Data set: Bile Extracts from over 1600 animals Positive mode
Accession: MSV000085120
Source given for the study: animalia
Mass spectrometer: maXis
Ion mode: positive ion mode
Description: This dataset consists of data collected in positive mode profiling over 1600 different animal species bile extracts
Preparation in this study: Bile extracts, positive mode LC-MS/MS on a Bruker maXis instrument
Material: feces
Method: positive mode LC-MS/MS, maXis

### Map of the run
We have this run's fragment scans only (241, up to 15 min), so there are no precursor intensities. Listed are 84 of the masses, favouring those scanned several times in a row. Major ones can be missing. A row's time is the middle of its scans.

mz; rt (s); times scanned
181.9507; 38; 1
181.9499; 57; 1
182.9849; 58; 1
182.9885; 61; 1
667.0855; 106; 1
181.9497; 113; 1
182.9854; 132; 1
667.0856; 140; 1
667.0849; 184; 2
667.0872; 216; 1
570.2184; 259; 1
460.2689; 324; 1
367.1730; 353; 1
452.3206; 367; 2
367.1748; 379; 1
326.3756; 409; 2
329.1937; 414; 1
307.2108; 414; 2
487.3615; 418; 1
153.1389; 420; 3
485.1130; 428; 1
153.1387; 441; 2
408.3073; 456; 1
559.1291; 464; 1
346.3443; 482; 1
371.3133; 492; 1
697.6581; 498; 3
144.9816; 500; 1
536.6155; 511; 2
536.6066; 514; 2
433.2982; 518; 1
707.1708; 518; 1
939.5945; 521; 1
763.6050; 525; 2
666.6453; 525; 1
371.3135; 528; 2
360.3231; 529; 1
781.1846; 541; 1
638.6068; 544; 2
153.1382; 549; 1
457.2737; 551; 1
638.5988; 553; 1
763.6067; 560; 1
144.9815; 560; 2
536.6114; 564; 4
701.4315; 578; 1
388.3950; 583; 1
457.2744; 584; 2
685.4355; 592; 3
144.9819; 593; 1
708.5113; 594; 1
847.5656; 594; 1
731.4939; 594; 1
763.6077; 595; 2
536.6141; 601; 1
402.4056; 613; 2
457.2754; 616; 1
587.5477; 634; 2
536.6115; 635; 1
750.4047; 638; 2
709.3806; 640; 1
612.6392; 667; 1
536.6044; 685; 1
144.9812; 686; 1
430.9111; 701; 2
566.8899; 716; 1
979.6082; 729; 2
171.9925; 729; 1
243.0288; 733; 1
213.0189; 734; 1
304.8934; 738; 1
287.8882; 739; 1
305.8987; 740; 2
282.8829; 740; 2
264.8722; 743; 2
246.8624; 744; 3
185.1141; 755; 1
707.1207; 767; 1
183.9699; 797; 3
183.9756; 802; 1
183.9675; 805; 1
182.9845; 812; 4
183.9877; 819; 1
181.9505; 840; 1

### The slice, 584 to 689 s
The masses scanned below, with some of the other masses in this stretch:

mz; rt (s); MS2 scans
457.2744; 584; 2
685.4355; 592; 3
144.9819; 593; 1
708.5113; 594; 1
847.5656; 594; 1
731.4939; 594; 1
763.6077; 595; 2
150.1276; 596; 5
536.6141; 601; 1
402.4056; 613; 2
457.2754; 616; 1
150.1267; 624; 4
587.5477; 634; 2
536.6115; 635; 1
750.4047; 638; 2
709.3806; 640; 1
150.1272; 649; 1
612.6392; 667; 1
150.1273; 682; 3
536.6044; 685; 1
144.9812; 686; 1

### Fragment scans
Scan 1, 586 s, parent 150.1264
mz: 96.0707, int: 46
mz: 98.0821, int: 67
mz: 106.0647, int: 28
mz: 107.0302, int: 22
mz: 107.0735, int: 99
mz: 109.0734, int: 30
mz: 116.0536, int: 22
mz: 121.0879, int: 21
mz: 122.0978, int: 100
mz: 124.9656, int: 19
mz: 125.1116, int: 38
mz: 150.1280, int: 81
The ion is C10H16N+. A better scan would help confirm this.
Assigned peaks: 106.0647 C7H8N+ (C3H8 lost); 122.0978 C8H12N+ (C2H4 lost); 150.1280 precursor

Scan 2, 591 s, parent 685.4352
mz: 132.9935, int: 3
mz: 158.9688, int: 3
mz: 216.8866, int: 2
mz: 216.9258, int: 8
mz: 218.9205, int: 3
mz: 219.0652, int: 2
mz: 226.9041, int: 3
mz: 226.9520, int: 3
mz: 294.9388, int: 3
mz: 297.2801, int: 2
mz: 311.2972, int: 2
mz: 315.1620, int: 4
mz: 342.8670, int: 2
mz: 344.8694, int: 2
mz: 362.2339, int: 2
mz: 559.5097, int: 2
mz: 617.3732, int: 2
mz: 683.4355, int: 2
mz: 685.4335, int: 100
The ion is C42H63NaO4P+. Another ion of the same compound would help confirm this.

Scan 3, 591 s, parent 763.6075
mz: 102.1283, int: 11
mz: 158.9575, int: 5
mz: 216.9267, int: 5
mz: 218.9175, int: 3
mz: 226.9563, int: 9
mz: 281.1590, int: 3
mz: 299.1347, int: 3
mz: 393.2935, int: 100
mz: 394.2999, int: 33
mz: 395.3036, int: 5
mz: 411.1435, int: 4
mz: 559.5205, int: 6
The ion is C44H84NaO8+. Class: Fatty Acyls.
Assigned peaks: 393.2935 C22H42NaO4+; 559.5205 C41H67+

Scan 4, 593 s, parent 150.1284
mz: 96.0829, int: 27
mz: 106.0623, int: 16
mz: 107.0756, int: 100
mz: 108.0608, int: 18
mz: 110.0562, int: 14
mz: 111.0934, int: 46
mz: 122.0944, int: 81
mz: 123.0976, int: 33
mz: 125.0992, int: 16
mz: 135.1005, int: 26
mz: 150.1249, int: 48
The ion is C10H16N+. A better scan would help confirm this. Some main peaks are unassigned, so the spectrum may be mixed.

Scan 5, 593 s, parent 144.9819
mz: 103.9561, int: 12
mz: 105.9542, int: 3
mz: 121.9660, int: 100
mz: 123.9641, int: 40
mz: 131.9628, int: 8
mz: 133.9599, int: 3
Reads as inorganic or metal-containing ion.

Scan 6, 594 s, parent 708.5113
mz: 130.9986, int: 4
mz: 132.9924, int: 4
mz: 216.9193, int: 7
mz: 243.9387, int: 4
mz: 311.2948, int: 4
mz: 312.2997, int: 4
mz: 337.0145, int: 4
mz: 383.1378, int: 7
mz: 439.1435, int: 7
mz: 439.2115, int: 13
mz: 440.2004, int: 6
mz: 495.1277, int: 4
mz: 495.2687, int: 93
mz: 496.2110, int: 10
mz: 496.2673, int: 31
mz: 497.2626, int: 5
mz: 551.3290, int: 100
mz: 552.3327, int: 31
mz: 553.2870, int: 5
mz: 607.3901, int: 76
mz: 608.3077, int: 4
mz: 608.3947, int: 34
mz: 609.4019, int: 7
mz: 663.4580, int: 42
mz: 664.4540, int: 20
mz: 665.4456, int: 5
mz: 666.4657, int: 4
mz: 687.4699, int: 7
Precursor loses C2H7N to 663.4580. Tentative formulas, best first: C37H75NO9P+ 0.17.

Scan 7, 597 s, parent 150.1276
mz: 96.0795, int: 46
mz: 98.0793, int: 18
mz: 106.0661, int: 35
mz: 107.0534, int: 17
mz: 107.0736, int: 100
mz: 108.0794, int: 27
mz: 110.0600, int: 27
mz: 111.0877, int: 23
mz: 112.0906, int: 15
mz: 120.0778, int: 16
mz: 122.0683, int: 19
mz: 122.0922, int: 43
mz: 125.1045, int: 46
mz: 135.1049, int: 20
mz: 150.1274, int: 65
The ion is C10H16N+.

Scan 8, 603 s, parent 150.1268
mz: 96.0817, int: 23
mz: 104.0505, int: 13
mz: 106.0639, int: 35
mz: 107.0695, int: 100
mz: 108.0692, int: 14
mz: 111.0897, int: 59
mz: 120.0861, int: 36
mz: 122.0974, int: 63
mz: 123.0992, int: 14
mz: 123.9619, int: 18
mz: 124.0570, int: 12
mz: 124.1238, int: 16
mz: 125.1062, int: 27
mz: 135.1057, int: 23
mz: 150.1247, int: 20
By mass alone: 122.0974 C8H12N+, 96.0817 C6H10N+.

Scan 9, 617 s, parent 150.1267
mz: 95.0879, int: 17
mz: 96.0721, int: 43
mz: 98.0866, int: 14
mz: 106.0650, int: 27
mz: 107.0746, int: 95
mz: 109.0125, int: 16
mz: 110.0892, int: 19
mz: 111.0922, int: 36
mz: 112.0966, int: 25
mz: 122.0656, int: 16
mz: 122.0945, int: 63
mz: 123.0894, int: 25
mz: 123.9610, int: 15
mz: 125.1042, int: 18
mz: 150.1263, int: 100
Tentative composition C10H16N+. Some main peaks are unassigned, so the spectrum may be mixed.

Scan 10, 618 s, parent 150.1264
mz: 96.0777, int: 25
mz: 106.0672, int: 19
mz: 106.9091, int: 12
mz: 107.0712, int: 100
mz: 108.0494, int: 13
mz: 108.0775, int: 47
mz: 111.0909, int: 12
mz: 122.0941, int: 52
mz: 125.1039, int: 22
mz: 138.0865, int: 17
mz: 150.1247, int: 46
The ion is C10H16N+. A better scan would help confirm this. Some main peaks are unassigned, so the spectrum may be mixed.

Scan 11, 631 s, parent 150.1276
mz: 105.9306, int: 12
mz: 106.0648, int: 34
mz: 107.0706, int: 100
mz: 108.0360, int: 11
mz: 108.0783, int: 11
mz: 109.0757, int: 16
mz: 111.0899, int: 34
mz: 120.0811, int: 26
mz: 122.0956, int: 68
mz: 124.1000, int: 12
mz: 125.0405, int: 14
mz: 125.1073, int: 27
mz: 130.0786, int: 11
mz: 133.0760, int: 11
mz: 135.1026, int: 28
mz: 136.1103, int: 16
The ion is C10H16N+. A better scan would help confirm this. Some main peaks are unassigned, so the spectrum may be mixed.

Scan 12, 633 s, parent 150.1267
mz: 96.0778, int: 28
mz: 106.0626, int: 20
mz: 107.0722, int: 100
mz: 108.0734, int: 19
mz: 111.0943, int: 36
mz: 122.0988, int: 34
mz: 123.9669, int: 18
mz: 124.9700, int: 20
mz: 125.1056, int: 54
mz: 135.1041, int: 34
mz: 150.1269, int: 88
Tentative composition C10H16N+. A better scan would help confirm this. Some main peaks are unassigned, so the spectrum may be mixed.

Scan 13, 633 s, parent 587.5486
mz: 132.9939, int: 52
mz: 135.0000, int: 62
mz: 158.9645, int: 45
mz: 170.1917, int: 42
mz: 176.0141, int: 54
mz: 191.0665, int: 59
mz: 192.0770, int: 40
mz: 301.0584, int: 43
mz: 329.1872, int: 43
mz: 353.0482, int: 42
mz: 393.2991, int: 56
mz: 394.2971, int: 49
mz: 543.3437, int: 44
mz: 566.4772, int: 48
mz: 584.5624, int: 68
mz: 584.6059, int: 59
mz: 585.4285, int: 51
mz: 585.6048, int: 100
Reads as inorganic or metal-containing ion. A better scan would help confirm this.

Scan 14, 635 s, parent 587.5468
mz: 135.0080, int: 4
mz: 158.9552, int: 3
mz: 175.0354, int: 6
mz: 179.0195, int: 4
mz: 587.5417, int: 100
Reads as inorganic or metal-containing ion. A better scan would help confirm this.

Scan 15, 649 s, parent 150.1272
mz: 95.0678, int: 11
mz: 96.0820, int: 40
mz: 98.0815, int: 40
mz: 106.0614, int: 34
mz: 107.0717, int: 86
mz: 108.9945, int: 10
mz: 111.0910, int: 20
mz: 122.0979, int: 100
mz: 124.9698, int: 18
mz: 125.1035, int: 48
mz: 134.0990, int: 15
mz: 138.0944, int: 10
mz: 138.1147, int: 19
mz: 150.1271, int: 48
The ion is C10H16N+. A better scan would help confirm this.

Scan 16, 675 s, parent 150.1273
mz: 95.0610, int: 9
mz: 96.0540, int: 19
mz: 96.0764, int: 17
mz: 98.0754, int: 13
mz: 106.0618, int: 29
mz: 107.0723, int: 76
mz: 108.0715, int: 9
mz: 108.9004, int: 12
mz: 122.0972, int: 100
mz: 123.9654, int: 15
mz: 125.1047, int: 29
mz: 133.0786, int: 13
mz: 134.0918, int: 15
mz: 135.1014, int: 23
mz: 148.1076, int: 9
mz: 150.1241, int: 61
Precursor loses C2H4 to 122.0972. By mass alone: 122.0972 C8H12N+. Tentative formulas, best first: C10H16N+ 0.19.

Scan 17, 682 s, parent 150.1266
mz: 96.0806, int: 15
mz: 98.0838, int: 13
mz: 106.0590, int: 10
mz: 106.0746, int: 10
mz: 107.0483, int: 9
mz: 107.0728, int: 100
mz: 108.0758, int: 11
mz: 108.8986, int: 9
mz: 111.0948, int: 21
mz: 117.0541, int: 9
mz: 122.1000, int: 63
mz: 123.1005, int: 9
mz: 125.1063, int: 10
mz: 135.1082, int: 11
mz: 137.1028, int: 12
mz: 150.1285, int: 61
The ion is C10H16N+. A better scan would help confirm this.

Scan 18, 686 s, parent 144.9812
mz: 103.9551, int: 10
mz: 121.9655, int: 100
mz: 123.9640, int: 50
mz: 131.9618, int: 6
Reads as inorganic or metal-containing ion.

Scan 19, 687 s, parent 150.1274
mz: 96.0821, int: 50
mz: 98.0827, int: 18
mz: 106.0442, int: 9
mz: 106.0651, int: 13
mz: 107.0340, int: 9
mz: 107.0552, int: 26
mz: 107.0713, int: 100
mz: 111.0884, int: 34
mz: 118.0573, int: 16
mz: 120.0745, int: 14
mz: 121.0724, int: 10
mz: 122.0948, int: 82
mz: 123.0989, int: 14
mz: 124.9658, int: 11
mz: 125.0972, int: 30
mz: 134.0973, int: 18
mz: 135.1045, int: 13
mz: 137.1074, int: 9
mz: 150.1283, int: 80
The ion is C10H16N+. A better scan would help confirm this.
Assigned peaks: 96.0821 C6H10N+ (C4H6 lost); 106.0651 C7H8N+ (C3H8 lost); 122.0948 C8H12N+ (C2H4 lost); 134.0973 C9H12N+ (CH4 lost); 150.1283 precursor

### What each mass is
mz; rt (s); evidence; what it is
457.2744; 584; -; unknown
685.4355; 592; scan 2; probably C42H63NaO4P+
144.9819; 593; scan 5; probably an inorganic or metal-containing ion
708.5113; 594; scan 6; unknown
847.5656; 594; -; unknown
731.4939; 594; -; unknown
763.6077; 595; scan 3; C44H84NaO8+
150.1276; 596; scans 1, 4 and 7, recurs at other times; probably C10H16N+ (perhaps background, or a peak's tail)
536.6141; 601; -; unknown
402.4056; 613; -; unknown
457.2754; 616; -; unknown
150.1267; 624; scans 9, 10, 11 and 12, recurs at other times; tentatively C10H16N+ (the spectrum may be mixed) (perhaps background, or a peak's tail)
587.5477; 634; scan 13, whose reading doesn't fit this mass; unknown
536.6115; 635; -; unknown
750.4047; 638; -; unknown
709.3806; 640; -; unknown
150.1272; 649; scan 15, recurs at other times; probably C10H16N+ (perhaps background, or a peak's tail)
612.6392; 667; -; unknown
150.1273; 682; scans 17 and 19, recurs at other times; probably C10H16N+ (perhaps background, or a peak's tail)
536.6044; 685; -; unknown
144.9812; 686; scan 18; probably an inorganic or metal-containing ion